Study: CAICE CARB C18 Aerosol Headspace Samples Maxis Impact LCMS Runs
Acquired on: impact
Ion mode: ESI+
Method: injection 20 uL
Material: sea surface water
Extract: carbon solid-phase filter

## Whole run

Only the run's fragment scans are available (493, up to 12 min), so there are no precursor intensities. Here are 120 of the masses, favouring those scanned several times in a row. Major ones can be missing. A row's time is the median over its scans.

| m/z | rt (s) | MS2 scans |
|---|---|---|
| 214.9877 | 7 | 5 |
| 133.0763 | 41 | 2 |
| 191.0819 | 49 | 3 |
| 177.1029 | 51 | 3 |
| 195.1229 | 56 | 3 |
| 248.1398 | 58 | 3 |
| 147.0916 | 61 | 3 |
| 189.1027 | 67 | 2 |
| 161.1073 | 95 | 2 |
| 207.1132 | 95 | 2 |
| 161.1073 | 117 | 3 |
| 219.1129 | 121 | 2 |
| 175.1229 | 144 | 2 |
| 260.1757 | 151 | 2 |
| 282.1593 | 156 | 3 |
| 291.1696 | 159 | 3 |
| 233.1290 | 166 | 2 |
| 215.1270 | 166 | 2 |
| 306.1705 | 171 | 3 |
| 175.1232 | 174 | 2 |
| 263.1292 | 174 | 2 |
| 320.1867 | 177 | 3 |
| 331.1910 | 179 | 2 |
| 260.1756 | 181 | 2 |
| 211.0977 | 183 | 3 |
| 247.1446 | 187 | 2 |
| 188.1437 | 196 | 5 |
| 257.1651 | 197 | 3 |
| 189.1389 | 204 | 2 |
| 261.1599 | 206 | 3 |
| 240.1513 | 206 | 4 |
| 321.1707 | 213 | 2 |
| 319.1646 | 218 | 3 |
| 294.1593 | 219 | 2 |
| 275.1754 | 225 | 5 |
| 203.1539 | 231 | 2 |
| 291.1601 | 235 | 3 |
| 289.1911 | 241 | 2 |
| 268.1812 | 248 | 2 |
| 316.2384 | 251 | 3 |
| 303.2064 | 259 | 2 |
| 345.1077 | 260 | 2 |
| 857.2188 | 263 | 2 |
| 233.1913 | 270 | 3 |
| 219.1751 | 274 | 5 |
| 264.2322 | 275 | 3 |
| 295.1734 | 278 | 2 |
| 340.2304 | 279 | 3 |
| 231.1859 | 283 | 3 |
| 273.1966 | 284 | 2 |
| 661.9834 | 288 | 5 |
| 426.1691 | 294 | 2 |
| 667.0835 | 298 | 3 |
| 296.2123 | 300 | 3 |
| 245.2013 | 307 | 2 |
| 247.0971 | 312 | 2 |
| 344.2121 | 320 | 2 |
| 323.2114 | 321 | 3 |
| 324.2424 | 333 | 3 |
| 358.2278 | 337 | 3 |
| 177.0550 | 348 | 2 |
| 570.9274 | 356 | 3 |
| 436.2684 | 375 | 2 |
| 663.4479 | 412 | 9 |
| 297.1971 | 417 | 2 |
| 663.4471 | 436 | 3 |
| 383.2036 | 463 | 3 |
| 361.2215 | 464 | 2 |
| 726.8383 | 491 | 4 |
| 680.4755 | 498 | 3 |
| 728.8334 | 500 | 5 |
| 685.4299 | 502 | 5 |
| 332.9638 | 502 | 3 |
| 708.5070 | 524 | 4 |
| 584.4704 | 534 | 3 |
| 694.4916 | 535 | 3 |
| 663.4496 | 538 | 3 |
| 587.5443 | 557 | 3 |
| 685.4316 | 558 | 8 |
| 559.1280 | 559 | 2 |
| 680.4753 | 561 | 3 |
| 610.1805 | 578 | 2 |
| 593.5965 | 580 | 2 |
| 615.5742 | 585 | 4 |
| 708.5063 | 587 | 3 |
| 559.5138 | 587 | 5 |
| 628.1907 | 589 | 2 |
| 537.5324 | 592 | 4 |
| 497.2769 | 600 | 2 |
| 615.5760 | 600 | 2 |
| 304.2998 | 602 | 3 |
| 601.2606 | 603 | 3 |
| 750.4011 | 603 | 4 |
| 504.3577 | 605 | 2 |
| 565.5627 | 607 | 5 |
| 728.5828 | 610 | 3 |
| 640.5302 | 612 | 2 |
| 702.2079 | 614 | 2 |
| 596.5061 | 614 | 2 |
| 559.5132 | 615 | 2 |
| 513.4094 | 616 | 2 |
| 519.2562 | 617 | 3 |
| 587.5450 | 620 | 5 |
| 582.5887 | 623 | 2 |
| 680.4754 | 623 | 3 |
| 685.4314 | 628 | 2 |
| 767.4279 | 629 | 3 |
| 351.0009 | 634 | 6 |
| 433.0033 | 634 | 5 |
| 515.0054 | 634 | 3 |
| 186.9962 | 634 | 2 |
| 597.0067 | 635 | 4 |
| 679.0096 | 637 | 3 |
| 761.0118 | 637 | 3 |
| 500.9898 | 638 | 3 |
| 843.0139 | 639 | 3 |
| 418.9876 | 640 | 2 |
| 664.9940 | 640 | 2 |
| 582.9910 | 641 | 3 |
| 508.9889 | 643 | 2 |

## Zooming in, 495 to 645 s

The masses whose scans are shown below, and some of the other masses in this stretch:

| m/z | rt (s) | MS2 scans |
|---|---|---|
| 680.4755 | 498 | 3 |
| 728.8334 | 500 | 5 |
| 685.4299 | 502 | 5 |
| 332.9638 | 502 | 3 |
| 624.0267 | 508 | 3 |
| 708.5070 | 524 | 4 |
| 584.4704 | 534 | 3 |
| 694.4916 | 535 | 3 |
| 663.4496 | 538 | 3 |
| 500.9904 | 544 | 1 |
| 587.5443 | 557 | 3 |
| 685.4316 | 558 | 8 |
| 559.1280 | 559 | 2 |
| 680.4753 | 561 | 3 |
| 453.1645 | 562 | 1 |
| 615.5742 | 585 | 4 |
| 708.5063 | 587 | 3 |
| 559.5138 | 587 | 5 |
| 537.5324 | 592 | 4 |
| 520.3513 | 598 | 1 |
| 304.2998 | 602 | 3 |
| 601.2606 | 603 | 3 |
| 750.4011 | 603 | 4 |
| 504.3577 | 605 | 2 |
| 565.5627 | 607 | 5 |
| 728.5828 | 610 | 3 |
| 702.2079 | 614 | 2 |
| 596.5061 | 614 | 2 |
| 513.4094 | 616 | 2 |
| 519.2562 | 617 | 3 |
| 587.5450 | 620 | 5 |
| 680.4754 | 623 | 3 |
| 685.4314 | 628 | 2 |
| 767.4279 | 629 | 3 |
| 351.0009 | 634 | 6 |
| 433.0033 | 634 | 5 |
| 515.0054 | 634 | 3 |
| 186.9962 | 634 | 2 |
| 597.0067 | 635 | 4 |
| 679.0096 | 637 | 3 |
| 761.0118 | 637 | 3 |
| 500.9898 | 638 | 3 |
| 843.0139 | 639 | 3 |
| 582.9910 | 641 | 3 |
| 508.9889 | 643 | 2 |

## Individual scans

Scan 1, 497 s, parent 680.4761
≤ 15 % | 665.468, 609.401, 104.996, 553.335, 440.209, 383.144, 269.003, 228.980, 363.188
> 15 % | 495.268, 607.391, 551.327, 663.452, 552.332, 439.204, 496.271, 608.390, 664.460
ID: Tentative composition C42H67NO4P+. (p = 0.75). Likely class: Organic phosphoric acids and derivatives.
Fragment ions: 383.144: C22H24O4P+ | 439.204: C26H32O4P+ | 495.268: C30H40O4P+ (C12H27N lost) | 551.327: C34H48O4P+ (C8H19N lost) | 607.391: C38H56O4P+ (C4H11N lost) | 608.390: C37H55NO4P+ (C5H12 lost) | 609.401: C38H58O4P+ (C4H9N lost) | 663.452: C42H64O4P+ (NH3 lost)

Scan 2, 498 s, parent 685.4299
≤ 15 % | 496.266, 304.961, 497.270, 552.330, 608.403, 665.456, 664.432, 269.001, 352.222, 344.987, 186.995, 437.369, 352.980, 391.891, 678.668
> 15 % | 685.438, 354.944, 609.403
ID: Tentative composition C42H63NaO4P+. This ion alone may not settle the call.

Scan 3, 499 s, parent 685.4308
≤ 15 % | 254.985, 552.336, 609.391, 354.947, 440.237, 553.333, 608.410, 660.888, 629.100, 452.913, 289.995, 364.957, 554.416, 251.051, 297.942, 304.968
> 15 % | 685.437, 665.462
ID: Tentative composition C42H63NaO4P+. This ion alone may not settle the call.

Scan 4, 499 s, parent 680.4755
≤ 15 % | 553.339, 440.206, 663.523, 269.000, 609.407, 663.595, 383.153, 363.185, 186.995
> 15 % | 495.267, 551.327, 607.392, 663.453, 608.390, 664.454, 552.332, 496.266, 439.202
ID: Tentative composition C42H67NO4P+. (p = 0.86).
Fragment ions: 439.202: C26H32O4P+ | 495.267: C30H40O4P+ (C12H27N lost) | 496.266: C29H39NO4P+ (C13H28 lost) | 551.327: C34H48O4P+ (C8H19N lost) | 553.339: C34H50O4P+ (C8H17N lost) | 607.392: C38H56O4P+ (C4H11N lost) | 608.390: C37H55NO4P+ (C5H12 lost) | 609.407: C38H58O4P+ (C4H9N lost) | 663.453: C42H64O4P+ (NH3 lost) | 664.454: C41H63NO4P+ (CH4 lost)

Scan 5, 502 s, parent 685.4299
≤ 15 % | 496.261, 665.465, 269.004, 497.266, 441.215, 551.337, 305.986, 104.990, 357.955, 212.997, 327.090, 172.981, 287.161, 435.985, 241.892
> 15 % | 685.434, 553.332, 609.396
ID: Tentative composition C42H63NaO4P+. This ion alone may not settle the call.

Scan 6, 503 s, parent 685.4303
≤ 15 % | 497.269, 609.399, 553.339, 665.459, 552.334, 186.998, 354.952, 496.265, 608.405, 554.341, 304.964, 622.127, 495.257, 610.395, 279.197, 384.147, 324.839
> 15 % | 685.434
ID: Tentative composition C42H63NaO4P+. This ion alone may not settle the call.

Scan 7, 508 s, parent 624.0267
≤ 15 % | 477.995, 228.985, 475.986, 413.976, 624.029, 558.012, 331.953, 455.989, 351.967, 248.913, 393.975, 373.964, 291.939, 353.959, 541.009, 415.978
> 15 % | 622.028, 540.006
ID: Likely inorganic or metal-containing ion. This scan alone may not settle the call. (p = 0.55)

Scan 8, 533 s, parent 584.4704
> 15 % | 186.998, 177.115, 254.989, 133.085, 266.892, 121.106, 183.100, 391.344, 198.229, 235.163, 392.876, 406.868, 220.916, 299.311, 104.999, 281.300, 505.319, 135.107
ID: Tentative composition C30H66NO9+. Some main peaks are unassigned, so the spectrum may be mixed.

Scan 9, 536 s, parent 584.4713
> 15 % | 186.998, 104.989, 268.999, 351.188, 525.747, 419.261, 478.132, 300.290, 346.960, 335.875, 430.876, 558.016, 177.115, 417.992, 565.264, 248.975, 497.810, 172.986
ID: Tentative composition C30H66NO9+. This scan alone may not settle the call. Some main peaks are unassigned, so the spectrum may be mixed.

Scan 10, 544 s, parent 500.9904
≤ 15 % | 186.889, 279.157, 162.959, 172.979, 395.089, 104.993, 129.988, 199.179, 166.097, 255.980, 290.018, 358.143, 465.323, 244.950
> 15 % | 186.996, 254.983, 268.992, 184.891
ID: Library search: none. Tentative formulas, best first: C17H23BrKN2O4S2+ 0.39.

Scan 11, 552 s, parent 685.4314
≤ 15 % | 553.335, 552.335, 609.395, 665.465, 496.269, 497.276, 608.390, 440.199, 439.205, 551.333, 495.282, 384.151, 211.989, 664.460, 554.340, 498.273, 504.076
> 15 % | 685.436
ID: Tentative composition C42H63NaO4P+. This ion alone may not settle the call.

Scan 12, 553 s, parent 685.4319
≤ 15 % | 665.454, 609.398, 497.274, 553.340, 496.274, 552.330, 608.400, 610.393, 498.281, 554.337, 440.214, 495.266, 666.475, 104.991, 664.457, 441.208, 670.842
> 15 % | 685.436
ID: Tentative composition C42H63NaO4P+. This ion alone may not settle the call.

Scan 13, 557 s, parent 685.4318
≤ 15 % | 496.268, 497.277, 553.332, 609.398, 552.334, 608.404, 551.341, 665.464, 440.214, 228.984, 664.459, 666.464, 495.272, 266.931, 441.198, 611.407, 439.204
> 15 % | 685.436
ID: [M+Na]+ of C42H63O4P, probably Tris(2,4-di-tert-butylphenyl)phosphate, CC(C)(C)c1ccc(OP(=O)(Oc2ccc(C(C)(C)C)cc2C(C)(C)C)Oc2ccc(C(C)(C)C)cc2C(C)(C)C)c(C(C)(C)C)c1. This ion alone may not settle the call. (p = 0.75)

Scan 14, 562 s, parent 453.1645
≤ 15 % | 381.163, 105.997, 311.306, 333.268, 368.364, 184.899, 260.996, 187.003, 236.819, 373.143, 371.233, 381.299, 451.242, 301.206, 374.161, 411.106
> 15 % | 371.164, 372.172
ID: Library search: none. Tentative formulas, best first: C22H30O8P+ 0.20.

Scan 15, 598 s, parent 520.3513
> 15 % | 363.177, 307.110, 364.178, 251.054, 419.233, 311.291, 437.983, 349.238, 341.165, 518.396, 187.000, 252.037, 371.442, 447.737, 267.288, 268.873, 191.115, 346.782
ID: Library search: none. No confident formula.

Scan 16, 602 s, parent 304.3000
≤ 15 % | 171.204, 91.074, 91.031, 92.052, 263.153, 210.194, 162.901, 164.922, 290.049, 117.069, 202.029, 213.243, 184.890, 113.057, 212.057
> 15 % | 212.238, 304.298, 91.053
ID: [M]+ of C21H38N; a weak lead is Benzododecinium, CCCCCCCCCCCC[N+](C)(C)Cc1ccccc1 or something close to it. (p = 0.56). Likely class: Benzene and substituted derivatives.
Fragment ions: 91.053: C7H7+ | 117.069: C9H9+ | 212.238: C14H30N+ (C7H8 lost) | 304.298: C21H38N+ precursor

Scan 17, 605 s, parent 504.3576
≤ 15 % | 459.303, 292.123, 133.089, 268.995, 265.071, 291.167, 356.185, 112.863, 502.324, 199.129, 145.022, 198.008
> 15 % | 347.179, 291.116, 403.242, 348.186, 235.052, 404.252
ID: Tentative composition C32H46N3O2+. (p = 0.60).
Fragment ions: 291.116: C18H15N2O2+ | 347.179: C22H23N2O2+ (C10H23N lost) | 403.242: C26H31N2O2+ (C6H15N lost) | 459.303: C30H39N2O2+ (C2H7N lost)

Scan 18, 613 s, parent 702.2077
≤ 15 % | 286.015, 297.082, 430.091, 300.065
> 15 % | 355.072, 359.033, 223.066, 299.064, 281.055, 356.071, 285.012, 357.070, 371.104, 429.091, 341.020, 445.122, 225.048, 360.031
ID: Likely siloxane background ion. (p = 0.95)

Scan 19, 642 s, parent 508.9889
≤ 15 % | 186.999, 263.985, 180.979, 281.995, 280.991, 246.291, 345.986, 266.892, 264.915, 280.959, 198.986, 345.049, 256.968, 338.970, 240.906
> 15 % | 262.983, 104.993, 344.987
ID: Likely inorganic or metal-containing ion. (p = 0.80)

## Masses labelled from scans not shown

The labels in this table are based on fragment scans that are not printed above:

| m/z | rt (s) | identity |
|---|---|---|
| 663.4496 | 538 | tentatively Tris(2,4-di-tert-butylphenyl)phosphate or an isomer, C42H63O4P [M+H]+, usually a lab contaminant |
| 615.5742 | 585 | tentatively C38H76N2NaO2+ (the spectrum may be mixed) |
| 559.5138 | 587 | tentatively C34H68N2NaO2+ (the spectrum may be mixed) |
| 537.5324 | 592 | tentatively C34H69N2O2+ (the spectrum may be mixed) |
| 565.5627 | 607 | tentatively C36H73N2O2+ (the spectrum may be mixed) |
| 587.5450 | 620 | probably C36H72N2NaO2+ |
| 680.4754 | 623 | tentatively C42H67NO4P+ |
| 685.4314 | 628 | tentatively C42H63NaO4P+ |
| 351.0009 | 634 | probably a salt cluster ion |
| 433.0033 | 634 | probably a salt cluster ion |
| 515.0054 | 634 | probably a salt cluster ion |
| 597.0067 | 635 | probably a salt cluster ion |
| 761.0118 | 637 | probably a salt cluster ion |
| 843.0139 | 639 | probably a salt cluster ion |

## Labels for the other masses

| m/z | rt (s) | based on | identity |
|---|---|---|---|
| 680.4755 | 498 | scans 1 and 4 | tentatively C42H67NO4P+ |
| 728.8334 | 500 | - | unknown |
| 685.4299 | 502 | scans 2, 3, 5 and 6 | tentatively C42H63NaO4P+ |
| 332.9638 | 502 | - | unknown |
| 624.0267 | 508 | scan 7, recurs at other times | probably an inorganic or metal-containing ion (perhaps background, or a peak's tail) |
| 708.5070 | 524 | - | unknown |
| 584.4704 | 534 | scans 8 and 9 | tentatively C30H66NO9+ (the spectrum may be mixed) |
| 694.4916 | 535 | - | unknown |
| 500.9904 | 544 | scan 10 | unknown |
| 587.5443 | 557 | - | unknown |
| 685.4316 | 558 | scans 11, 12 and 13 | likely Tris(2,4-di-tert-butylphenyl)phosphate, C42H63O4P [M+Na]+, usually a lab contaminant |
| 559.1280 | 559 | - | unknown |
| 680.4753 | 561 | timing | probably [M+NH4]+ of the molecule that gives 685.4316 (likely Tris(2,4-di-tert-butylphenyl)phosphate), usually a lab contaminant |
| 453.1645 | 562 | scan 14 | unknown |
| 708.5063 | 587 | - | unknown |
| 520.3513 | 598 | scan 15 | unknown |
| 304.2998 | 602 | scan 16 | tentatively Benzododecinium or an isomer, C21H38N [M]+, usually a lab contaminant |
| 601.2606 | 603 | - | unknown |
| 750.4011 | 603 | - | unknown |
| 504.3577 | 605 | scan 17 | tentatively C32H46N3O2+ |
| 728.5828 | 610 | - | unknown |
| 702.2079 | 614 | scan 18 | probably a siloxane background ion |
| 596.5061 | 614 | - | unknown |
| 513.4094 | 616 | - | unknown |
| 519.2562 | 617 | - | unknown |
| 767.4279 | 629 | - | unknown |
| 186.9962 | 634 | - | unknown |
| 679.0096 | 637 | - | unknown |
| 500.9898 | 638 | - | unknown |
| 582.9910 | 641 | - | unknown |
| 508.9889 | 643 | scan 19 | probably an inorganic or metal-containing ion |

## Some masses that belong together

- At 558 s, 2 masses probably come from one molecule, likely Tris(2,4-di-tert-butylphenyl)phosphate (C42H63O4P), usually a lab contaminant: 685.4316 [M+Na]+ and 680.4753 [M+NH4]+.